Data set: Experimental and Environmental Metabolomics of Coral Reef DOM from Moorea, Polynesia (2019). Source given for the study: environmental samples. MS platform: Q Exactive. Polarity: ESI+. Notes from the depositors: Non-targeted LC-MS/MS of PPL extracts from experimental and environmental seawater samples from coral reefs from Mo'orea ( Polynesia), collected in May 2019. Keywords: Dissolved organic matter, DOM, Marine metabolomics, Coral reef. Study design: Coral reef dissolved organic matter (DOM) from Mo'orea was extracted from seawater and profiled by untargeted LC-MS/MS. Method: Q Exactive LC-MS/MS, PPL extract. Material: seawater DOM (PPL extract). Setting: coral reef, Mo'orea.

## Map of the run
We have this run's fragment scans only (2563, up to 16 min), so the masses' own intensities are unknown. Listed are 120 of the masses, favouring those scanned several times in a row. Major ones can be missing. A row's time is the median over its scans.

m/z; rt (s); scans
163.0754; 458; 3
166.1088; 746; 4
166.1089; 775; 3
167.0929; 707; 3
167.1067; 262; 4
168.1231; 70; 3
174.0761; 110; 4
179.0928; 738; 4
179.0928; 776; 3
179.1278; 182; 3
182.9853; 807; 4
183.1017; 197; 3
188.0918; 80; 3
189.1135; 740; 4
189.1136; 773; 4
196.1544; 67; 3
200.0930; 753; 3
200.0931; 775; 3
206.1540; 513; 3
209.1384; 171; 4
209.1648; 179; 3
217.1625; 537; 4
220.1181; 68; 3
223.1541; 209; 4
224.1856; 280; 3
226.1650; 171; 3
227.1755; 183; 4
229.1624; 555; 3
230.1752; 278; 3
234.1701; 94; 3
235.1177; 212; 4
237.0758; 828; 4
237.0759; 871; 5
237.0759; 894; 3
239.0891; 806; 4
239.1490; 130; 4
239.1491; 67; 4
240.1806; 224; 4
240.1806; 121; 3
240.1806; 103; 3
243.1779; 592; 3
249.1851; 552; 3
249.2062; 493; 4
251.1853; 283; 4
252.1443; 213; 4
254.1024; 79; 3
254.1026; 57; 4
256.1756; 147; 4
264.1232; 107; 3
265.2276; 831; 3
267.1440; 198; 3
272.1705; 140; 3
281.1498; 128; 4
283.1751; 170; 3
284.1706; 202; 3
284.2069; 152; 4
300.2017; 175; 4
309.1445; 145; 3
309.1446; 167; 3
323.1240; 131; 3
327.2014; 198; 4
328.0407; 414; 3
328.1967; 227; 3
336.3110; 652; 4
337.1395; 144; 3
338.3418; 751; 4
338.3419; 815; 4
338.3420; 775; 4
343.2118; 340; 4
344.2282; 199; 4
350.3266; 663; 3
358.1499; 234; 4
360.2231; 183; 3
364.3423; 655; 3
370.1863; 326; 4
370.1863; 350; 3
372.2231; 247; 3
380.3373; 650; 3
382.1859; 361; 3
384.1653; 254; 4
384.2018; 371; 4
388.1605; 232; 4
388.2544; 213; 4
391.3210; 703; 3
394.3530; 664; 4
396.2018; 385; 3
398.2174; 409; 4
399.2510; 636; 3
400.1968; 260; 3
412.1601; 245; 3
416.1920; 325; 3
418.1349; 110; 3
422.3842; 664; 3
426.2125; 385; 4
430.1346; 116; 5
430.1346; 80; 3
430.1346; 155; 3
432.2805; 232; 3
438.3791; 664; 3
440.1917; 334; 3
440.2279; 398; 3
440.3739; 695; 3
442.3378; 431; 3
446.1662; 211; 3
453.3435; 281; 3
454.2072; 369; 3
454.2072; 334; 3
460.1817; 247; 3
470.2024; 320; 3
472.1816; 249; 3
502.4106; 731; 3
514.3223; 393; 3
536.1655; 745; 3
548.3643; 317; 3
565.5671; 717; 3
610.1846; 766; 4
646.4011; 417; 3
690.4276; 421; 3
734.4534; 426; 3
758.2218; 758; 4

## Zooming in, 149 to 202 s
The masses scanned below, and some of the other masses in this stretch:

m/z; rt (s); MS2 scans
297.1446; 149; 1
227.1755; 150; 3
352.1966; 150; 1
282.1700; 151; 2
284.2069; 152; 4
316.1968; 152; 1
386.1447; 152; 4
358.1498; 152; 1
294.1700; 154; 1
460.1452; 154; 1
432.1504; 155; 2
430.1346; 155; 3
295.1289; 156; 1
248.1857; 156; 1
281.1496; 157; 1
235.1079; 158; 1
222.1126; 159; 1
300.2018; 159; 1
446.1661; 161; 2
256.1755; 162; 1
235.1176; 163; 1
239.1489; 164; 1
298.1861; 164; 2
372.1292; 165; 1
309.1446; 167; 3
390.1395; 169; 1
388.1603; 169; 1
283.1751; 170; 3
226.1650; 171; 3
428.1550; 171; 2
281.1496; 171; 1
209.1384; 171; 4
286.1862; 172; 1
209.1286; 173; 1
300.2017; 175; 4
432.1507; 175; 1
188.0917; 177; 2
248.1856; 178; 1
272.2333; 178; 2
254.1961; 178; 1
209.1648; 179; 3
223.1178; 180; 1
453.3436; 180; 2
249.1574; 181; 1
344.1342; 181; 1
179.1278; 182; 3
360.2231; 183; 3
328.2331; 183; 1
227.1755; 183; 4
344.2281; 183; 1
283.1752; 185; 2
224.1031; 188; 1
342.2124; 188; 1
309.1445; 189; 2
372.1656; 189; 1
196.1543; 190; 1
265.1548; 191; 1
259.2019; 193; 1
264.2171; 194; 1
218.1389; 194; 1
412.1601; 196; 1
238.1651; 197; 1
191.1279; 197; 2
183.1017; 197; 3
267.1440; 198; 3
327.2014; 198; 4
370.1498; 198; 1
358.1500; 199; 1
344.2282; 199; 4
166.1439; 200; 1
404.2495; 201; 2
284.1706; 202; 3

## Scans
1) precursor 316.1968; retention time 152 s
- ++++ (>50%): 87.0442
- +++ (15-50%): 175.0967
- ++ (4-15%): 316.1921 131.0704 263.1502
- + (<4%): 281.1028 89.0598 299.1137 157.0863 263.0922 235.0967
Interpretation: Ion formula probably C12H30NO8+. Confidence 0.66.
Peaks: 87.0442 C4H7O2+ | 131.0704 C6H11O3+ | 263.1502 C12H23O6+ loss of 2 H2O + NH3

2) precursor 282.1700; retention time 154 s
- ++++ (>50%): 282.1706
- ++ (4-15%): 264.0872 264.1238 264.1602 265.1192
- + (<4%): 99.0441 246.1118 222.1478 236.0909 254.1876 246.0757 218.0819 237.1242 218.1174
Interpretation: Ion C15H24NO4+, likely [M+H]+ of C15H23NO4; structure open.

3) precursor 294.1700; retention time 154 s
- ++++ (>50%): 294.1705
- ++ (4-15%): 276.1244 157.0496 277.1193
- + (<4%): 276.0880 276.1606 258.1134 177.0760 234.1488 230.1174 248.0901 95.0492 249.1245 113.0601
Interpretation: Ion formula probably C16H24NO4+.

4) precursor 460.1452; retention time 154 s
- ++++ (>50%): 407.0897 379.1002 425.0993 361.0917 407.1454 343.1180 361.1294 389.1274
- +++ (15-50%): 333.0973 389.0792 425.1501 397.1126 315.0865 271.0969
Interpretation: No confident match or formula.

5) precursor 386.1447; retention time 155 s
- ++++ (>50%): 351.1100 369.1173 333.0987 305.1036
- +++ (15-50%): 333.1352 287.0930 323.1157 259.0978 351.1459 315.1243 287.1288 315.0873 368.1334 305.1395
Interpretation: Ion C17H24NO9+, likely [M+NH4]+ of C17H20O9; structure open.

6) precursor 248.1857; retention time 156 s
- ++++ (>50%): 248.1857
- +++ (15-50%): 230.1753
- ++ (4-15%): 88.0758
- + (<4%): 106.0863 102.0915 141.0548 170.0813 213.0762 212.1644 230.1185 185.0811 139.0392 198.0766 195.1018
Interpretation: Ion C12H26NO4+, likely [M+H]+ of C12H25NO4; structure open. Confidence 0.75.
Peaks: 88.0758 C4H10NO+ loss of C8H16O3 | 102.0915 C5H12NO+ loss of C7H14O3 | 106.0863 C4H12NO2+ loss of C8H14O2 | 212.1644 C12H22NO2+ loss of 2 H2O | 230.1753 C12H24NO3+ loss of H2O | 248.1857 C12H26NO4+ precursor
Candidates for C12H25NO4 [M+H]+, with the chance of each: 8-[bis(2-hydroxyethyl)amino]octanoic acid, O=C(O)CCCCCCCN(CCO)CCO (in silico) (0.17) | other (0.83)

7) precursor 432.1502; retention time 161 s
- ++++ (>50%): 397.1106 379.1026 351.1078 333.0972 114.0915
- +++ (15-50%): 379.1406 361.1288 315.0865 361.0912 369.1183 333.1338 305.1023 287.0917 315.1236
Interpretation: Ion formula C18H26NO11+; adduct and structure open. Confidence 0.95.
Peaks: 287.0917 C16H15O5+ | 305.1023 C16H17O6+ | 315.0865 C17H15O6+ | 333.0972 C17H17O7+ | 351.1078 C17H19O8+ | 361.0912 C18H17O8+ | 369.1183 C17H21O9+ loss of CH5NO2 | 379.1026 C18H19O9+ loss of 2 H2O + NH3

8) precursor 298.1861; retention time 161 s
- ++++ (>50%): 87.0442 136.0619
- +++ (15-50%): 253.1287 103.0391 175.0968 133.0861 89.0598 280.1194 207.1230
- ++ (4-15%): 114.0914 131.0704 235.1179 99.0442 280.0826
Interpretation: Ion formula probably C12H28NO7+. Confidence 0.76.
Peaks: 87.0442 C4H7O2+ | 89.0598 C4H9O2+ | 99.0442 C5H7O2+ | 103.0391 C4H7O3+ | 114.0914 C6H12NO+ | 131.0704 C6H11O3+ | 133.0861 C6H13O3+ loss of C6H15NO4 | 207.1230 C9H19O5+ loss of C3H9NO2 | 235.1179 C10H19O6+ | 253.1287 C10H21O7+ loss of C2H7N

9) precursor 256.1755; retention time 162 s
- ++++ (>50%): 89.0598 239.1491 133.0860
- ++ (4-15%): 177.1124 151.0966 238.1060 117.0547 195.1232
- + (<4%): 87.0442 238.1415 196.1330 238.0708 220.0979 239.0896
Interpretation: Best structure, with high confidence: pentaethylene glycol, OCCOCCOCCOCCOCCO (C10H22O6, [M+NH4]+). Confidence 0.90. Class: Organooxygen compounds.
Peaks: 89.0598 C4H9O2+ (*CCOCCO) | 117.0547 C5H9O3+ | 133.0860 C6H13O3+ (*CCOCCOCCO) | 151.0966 C6H15O4+ (*OCCOCCOCCO) | 177.1124 C8H17O4+ (*CCOCCOCCOCCO) | 195.1232 C8H19O5+ (*OCCOCCOCCOCCO) | 239.1491 C10H23O6+ loss of NH3
Candidates for C10H22O6 [M+NH4]+, with the chance of each: pentaethylene glycol, OCCOCCOCCOCCOCCO (0.90) | other (0.10)

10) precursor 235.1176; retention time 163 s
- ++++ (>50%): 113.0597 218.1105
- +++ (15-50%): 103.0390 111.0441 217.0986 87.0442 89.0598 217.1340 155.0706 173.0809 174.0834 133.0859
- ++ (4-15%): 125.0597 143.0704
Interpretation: Ion C10H19O6+, likely [M+H]+ of C10H18O6; structure open. Confidence 0.86.
Peaks: 87.0442 C4H7O2+ loss of C6H12O4 | 89.0598 C4H9O2+ loss of C6H10O4 | 103.0390 C4H7O3+ loss of C6H12O3 | 111.0441 C6H7O2+ | 113.0597 C6H9O2+ loss of C4H10O4 | 125.0597 C7H9O2+ | 133.0859 C6H13O3+ loss of C4H6O3 | 143.0704 C7H11O3+ loss of C3H8O3 | 155.0706 C8H11O3+ | 173.0809 C8H13O4+ loss of C2H6O2

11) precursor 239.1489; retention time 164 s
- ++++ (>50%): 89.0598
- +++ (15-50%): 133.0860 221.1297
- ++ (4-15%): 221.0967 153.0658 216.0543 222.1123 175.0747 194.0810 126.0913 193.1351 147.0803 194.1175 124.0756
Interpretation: Comes out with scan 9, and the two masses fit one molecule, C10H22O6, as [M+NH4]+ there and [M+H]+ here. Without that clue: Low-mass fragments fit 153.0658 C7H9N2O2+, 133.0860 C6H13O3+, 126.0913 C7H12NO+, 124.0756 C7H10NO+, 89.0598 C4H9O2+. Commonly read as 133.0860 (polyethylene glycol unit), 89.0598 (polyethylene glycol unit), though other structures fit. Candidate ion formulas, none certain: C10H23O6+, score 0.19.

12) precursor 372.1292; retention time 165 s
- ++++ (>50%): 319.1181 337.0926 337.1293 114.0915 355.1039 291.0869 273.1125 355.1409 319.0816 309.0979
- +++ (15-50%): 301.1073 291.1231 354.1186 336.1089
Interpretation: Ion formula C16H22NO9+; adduct and structure open. Confidence 1.00.
Peaks: 291.0869 C15H15O6+ | 309.0979 C15H17O7+ loss of CH5NO2 | 319.0816 C16H15O7+ loss of 2 H2O + NH3 | 336.1089 C16H18NO7+ loss of 2 H2O | 337.0926 C16H17O8+ loss of H2O + NH3 | 354.1186 C16H20NO8+ loss of H2O

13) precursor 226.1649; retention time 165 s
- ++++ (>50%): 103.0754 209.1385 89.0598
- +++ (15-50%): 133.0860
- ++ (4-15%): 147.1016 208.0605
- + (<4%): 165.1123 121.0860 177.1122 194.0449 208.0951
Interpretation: [M+NH4]+ of C9H20O5, probably COCCOCCOCCOCCO. Confidence 0.71. Class: Organooxygen compounds.
Peaks: 89.0598 C4H9O2+ | 103.0754 C5H11O2+ (*CCOCCOC) | 133.0860 C6H13O3+ | 147.1016 C7H15O3+ (*CCOCCOCCOC) | 209.1385 C9H21O5+ loss of NH3
Candidates for C9H20O5 [M+NH4]+, with the chance of each: COCCOCCOCCOCCO (0.71) | other (0.29)

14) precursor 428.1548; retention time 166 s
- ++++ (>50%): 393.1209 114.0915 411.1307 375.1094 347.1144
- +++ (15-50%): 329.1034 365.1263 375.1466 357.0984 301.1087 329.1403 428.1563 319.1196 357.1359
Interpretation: Ion formula C19H26NO10+; adduct and structure open.

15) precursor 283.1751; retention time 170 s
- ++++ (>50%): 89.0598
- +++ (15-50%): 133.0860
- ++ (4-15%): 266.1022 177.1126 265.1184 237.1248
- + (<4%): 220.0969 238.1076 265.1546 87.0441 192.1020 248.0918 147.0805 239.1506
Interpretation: [M+H]+ of C12H26O7, probably Hexaethylene glycol, OCCOCCOCCOCCOCCOCCO. Confidence 0.83. Class: Organooxygen compounds.
Peaks: 89.0598 C4H9O2+ (*CCOCCO) | 133.0860 C6H13O3+ (*CCOCCOCCO) | 177.1126 C8H17O4+ (*CCOCCOCCOCCO)
Candidates for C12H26O7 [M+H]+, with the chance of each: Hexaethylene glycol, OCCOCCOCCOCCOCCOCCO (0.83) | other (0.17)

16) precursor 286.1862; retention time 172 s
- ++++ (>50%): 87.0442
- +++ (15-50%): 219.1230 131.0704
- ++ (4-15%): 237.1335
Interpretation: Ion C11H28NO7+, likely [M+NH4]+ of C11H24O7; structure open. Confidence 0.71.
Peaks: 87.0442 C4H7O2+ | 131.0704 C6H11O3+ | 219.1230 C10H19O5+ | 237.1335 C10H21O6+
Candidates for C11H24O7 [M+NH4]+, with the chance of each: COC(O)COCCOCCOCCOCCO (0.15) | other (0.85)

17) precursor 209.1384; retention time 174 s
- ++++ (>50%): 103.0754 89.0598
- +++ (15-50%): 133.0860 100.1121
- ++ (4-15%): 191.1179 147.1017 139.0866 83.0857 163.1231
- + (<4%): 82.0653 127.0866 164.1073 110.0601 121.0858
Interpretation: Appears at about the same time as scan 13, and the two masses fit one molecule, C9H20O5, as [M+NH4]+ there and [M+H]+ here. [M+H]+ of C9H20O5, probably COCCOCCOCCOCCO. Confidence 0.81. Class: Organooxygen compounds.
Peaks: 83.0857 C6H11+ | 89.0598 C4H9O2+ loss of C5H12O3 | 103.0754 C5H11O2+ (*CCOCCOC) | 133.0860 C6H13O3+ loss of C3H8O2 | 147.1017 C7H15O3+ (*CCOCCOCCOC)
Candidates for C9H20O5 [M+H]+, with the chance of each: COCCOCCOCCOCCO (0.81) | other (0.19)

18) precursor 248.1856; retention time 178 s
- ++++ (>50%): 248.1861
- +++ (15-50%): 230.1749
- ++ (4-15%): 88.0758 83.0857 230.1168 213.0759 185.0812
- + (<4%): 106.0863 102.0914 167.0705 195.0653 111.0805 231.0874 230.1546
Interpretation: Ion C12H26NO4+, likely [M+H]+ of C12H25NO4; structure open. Confidence 0.73.
Peaks: 83.0857 C6H11+ loss of C6H15NO4 | 88.0758 C4H10NO+ loss of C8H16O3 | 102.0914 C5H12NO+ loss of C7H14O3 | 106.0863 C4H12NO2+ loss of C8H14O2 | 111.0805 C7H11O+ | 230.1749 C12H24NO3+ loss of H2O | 248.1861 C12H26NO4+ precursor
Candidates for C12H25NO4 [M+H]+, with the chance of each: 8-[bis(2-hydroxyethyl)amino]octanoic acid, O=C(O)CCCCCCCN(CCO)CCO (in silico) (0.17) | other (0.83)

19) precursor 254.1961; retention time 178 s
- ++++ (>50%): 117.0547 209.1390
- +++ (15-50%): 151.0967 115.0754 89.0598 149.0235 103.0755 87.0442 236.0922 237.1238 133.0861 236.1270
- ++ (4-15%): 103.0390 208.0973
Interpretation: Ion C11H28NO5+, likely [M+NH4]+ of C11H24O5; structure open. Confidence 0.87.
Peaks: 87.0442 C4H7O2+ | 89.0598 C4H9O2+ | 103.0390 C4H7O3+ | 103.0755 C5H11O2+ | 115.0754 C6H11O2+ | 117.0547 C5H9O3+ | 133.0861 C6H13O3+ | 151.0967 C6H15O4+ loss of C5H13NO | 209.1390 C9H21O5+ loss of C2H7N

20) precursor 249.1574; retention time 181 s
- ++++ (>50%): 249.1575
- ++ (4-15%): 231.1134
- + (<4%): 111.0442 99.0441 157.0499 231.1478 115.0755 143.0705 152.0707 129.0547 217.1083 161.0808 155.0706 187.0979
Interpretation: Ion formula probably C12H22N2NaO2+. This ion alone may not settle the call.

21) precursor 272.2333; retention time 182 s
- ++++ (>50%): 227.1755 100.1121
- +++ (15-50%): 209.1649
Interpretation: Ion formula probably C14H30N3O2+. A better scan would help confirm this. Confidence 0.73.
Peaks: 100.1121 C6H14N+ loss of C8H16N2O2 | 209.1649 C12H21N2O+ | 227.1755 C12H23N2O2+ loss of C2H7N

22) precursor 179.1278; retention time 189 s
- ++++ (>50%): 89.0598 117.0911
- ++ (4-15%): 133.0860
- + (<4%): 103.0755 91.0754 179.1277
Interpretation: Ion formula C8H19O4+; adduct and structure open. Confidence 1.00. Class: Organooxygen compounds.
Peaks: 89.0598 C4H9O2+ loss of C4H10O2 | 117.0911 C6H13O2+ loss of C2H6O2 | 133.0860 C6H13O3+ loss of C2H6O | 179.1277 C8H19O4+ precursor

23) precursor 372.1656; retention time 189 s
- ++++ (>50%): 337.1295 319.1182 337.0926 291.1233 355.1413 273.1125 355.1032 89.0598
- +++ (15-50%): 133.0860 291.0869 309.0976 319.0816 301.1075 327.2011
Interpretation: Ion formula C17H26NO8+; adduct and structure open. Confidence 1.00.
Peaks: 89.0598 C4H9O2+ | 133.0860 C6H13O3+ | 273.1125 C16H17O4+ | 291.0869 C15H15O6+ | 291.1233 C16H19O5+ | 301.1075 C17H17O5+ | 309.0976 C15H17O7+ | 319.1182 C17H19O6+ loss of 2 H2O + NH3 | 337.1295 C17H21O7+ loss of H2O + NH3

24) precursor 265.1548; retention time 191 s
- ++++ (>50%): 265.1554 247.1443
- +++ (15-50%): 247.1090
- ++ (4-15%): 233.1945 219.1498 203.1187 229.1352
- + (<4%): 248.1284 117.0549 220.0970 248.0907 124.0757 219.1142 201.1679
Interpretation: Ion formula C14H21N2O3+; adduct and structure open. Confidence 1.00.
Peaks: 117.0549 C5H9O3+ loss of C9H12N2 | 124.0757 C7H10NO+ loss of C7H11NO2 | 203.1187 C12H15N2O+ loss of C2H6O2 | 219.1498 C13H19N2O+ loss of CH2O2 | 220.0970 C12H14NO3+ loss of C2H7N | 247.1443 C14H19N2O2+ loss of H2O | 248.1284 C14H18NO3+ loss of NH3 | 265.1554 C14H21N2O3+ precursor

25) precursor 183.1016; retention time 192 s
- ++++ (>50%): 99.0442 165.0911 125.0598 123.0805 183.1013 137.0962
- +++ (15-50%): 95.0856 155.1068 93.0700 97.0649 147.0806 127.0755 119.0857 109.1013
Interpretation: Ion formula C10H15O3+; adduct and structure open. Confidence 1.00.
Peaks: 93.0700 C7H9+ loss of C3H6O3 | 95.0856 C7H11+ loss of C3H4O3 | 97.0649 C6H9O+ loss of C4H6O2 | 99.0442 C5H7O2+ loss of C5H8O | 109.1013 C8H13+ loss of C2H2O3 | 119.0857 C9H11+ loss of CH2O2 + H2O | 123.0805 C8H11O+ loss of C2H4O2 | 125.0598 C7H9O2+ loss of C3H6O | 127.0755 C7H11O2+ loss of C3H4O | 137.0962 C9H13O+ loss of CH2O2 | 147.0806 C10H11O+ loss of 2 H2O | 155.1068 C9H15O2+ loss of CO | 165.0911 C10H13O2+ loss of H2O | 183.1013 C10H15O3+ precursor

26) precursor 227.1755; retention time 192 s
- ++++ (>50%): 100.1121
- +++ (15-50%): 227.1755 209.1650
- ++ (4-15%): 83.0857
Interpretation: Ion formula C12H23N2O2+; adduct and structure open. Confidence 1.00.
Peaks: 83.0857 C6H11+ loss of C6H12N2O2 | 100.1121 C6H14N+ loss of C6H9NO2 | 209.1650 C12H21N2O+ loss of H2O | 227.1755 C12H23N2O2+ precursor

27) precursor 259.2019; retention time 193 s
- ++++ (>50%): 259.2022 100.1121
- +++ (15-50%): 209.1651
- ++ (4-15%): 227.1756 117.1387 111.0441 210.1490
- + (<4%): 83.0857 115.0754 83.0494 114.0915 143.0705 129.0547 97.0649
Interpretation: Ion C13H27N2O3+, likely [M+H]+ of C13H26N2O3; structure open. Confidence 0.99. Class: Fatty Acyls.
Peaks: 83.0857 C6H11+ loss of C7H16N2O3 | 100.1121 C6H14N+ loss of C7H13NO3 | 111.0441 C6H7O2+ | 117.1387 C6H17N2+ loss of C7H10O3 | 209.1651 C12H21N2O+ | 210.1490 C12H20NO2+ | 227.1756 C12H23N2O2+ loss of CH4O | 259.2022 C13H27N2O3+ precursor
Candidates for C13H26N2O3 [M+H]+, with the chance of each: methyl 6-(6-aminohexylamino)-6-oxohexanoate, COC(=O)CCCCC(=O)NCCCCCCN (0.45) | 7-(6-aminohexylamino)-7-oxoheptanoic acid, NCCCCCCNC(=O)CCCCCC(=O)O (0.18) | other (0.37)

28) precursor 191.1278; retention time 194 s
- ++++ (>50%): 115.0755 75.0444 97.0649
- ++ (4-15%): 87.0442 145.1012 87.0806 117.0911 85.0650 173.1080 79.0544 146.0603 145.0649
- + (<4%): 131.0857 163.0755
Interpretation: Ion formula C9H19O4+; adduct and structure open. Confidence 1.00.
Peaks: 75.0444 C3H7O2+ loss of C6H12O2 | 79.0544 C6H7+ | 85.0650 C5H9O+ loss of C4H10O3 | 87.0442 C4H7O2+ loss of C5H12O2 | 87.0806 C5H11O+ loss of C4H8O3 | 97.0649 C6H9O+ | 115.0755 C6H11O2+ loss of C3H8O2 | 117.0911 C6H13O2+ loss of C3H6O2

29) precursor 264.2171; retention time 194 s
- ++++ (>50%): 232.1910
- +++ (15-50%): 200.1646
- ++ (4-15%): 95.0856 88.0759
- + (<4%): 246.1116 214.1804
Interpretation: Ion formula C13H30NO4+; adduct and structure open. Confidence 0.93.
Peaks: 88.0759 C4H10NO+ loss of C9H20O3 | 95.0856 C7H11+ | 200.1646 C11H22NO2+ | 232.1910 C12H26NO3+ loss of CH4O

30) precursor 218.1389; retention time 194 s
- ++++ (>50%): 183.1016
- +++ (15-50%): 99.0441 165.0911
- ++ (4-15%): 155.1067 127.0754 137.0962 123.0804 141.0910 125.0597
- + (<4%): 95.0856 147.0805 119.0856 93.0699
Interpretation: Ion C10H20NO4+, likely [M+NH4]+ of C10H16O4; structure open. Confidence 0.99.
Peaks: 99.0441 C5H7O2+ loss of C5H13NO2 | 123.0804 C8H11O+ | 125.0597 C7H9O2+ | 127.0754 C7H11O2+ loss of C3H9NO2 | 137.0962 C9H13O+ | 141.0910 C8H13O2+ loss of C2H7NO2 | 155.1067 C9H15O2+ loss of CH5NO2 | 165.0911 C10H13O2+ loss of 2 H2O + NH3 | 183.1016 C10H15O3+ loss of H2O + NH3
Candidates for C10H16O4 [M+NH4]+, with the chance of each: 6,9-dioxo-decanoic acid, CC(=O)CCC(=O)CCCCC(=O)O (0.12) | other (0.88)

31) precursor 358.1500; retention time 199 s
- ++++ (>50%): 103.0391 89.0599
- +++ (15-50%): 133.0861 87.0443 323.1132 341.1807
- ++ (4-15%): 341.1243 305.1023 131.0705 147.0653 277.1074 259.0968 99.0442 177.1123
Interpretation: Ion formula C16H24NO8+; adduct and structure open. Confidence 1.00.
Peaks: 87.0443 C4H7O2+ | 89.0599 C4H9O2+ | 99.0442 C5H7O2+ | 103.0391 C4H7O3+ | 131.0705 C6H11O3+ | 133.0861 C6H13O3+ | 147.0653 C6H11O4+ | 177.1123 C8H17O4+ loss of C8H7NO4 | 259.0968 C15H15O4+ | 277.1074 C15H17O5+ | 305.1023 C16H17O6+ loss of 2 H2O + NH3 | 323.1132 C16H19O7+ loss of H2O + NH3 | 341.1243 C16H21O8+ loss of NH3

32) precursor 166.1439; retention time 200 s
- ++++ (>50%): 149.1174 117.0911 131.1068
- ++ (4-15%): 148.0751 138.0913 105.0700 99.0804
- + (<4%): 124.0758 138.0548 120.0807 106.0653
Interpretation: Ion C7H20NO3+, likely [M+NH4]+ of C7H16O3; structure open. Confidence 0.95.
Peaks: 99.0804 C6H11O+ | 117.0911 C6H13O2+ | 131.1068 C7H15O2+ loss of H2O + NH3 | 149.1174 C7H17O3+ loss of NH3

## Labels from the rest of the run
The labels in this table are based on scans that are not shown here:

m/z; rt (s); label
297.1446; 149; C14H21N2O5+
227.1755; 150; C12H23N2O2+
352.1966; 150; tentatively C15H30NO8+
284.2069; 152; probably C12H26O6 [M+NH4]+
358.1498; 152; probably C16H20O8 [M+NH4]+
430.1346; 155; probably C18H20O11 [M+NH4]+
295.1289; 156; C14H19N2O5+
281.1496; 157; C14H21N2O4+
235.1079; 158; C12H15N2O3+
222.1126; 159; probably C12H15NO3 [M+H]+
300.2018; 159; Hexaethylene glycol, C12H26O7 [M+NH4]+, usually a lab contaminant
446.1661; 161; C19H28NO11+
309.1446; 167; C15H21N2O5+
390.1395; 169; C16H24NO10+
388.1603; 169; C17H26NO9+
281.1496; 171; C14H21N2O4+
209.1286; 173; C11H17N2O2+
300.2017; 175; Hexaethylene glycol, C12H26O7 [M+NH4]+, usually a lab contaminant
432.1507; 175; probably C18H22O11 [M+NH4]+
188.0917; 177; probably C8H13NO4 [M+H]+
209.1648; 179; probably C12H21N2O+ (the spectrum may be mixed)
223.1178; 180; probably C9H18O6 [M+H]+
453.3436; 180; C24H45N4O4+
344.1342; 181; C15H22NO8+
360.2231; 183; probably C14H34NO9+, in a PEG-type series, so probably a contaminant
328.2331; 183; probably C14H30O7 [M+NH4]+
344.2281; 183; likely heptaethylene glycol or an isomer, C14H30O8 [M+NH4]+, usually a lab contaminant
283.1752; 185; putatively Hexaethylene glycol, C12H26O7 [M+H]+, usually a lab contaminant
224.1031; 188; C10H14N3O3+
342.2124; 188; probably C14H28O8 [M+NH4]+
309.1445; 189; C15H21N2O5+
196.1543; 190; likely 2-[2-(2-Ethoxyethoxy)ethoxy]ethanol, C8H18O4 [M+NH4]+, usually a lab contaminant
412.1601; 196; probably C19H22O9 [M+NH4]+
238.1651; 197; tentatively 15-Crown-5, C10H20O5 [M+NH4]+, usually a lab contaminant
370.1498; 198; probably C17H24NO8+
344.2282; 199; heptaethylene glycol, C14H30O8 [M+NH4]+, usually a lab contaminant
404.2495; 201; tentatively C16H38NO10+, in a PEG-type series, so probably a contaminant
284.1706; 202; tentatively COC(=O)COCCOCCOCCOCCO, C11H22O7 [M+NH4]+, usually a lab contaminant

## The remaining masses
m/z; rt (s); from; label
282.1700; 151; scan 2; probably C15H23NO4 [M+H]+
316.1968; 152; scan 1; tentatively C12H30NO8+, in a PEG-type series, so probably a contaminant
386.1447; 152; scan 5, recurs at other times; probably C17H20O9 [M+NH4]+ (perhaps background, or a peak's tail)
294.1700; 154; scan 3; tentatively C16H24NO4+
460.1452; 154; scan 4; unknown
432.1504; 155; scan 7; C18H26NO11+
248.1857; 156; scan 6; probably C12H25NO4 [M+H]+
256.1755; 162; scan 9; pentaethylene glycol, C10H22O6 [M+NH4]+, usually a lab contaminant
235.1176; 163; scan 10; probably C10H18O6 [M+H]+
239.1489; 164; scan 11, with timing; probably [M+H]+ of the molecule that gives 256.1755 (pentaethylene glycol), usually a lab contaminant
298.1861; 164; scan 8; tentatively C12H28NO7+
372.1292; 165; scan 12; C16H22NO9+
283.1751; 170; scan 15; likely Hexaethylene glycol, C12H26O7 [M+H]+, usually a lab contaminant
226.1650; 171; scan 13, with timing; probably [M+NH4]+ of the molecule that gives 209.1384 (likely COCCOCCOCCOCCO), usually a lab contaminant
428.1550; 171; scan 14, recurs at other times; probably C19H26NO10+ (perhaps background, or a peak's tail)
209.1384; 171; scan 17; likely COCCOCCOCCOCCO, C9H20O5 [M+H]+, usually a lab contaminant
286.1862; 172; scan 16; probably C11H24O7 [M+NH4]+
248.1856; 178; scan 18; probably C12H25NO4 [M+H]+
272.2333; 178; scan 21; tentatively C14H30N3O2+
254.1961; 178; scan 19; probably C11H24O5 [M+NH4]+
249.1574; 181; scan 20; tentatively C12H22N2NaO2+
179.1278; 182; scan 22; C8H19O4+, in a PEG-type series, so probably a contaminant
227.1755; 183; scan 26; C12H23N2O2+
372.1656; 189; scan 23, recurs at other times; C17H26NO8+ (perhaps background, or a peak's tail)
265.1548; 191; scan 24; C14H21N2O3+
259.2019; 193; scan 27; probably C13H26N2O3 [M+H]+
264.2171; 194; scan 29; C13H30NO4+
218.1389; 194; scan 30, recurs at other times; probably C10H16O4 [M+NH4]+ (perhaps background, or a peak's tail)
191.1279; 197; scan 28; C9H19O4+
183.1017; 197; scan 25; C10H15O3+
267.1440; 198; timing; probably [M+H]+ of the molecule that gives 284.1706 (tentatively COC(=O)COCCOCCOCCOCCO), usually a lab contaminant
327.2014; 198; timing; probably [M+H]+ of the molecule that gives 344.2282 (heptaethylene glycol), usually a lab contaminant
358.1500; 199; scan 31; C16H24NO8+
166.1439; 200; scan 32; probably C7H16O3 [M+NH4]+

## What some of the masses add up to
- At 162 s, 2 masses probably come from one molecule, pentaethylene glycol (C10H22O6), usually a lab contaminant: 256.1755 [M+NH4]+ and 239.1489 [M+H]+.
- At 171 s, 2 masses probably come from one molecule, likely COCCOCCOCCOCCO (C9H20O5), usually a lab contaminant: 209.1384 [M+H]+ and 226.1650 [M+NH4]+.
- At 199 s, 2 masses probably come from one molecule, heptaethylene glycol (C14H30O8), usually a lab contaminant: 344.2282 [M+NH4]+ and 327.2014 [M+H]+.
- At 202 s, 2 masses probably come from one molecule, tentatively COC(=O)COCCOCCOCCOCCO (C11H22O7), usually a lab contaminant: 284.1706 [M+NH4]+ and 267.1440 [M+H]+.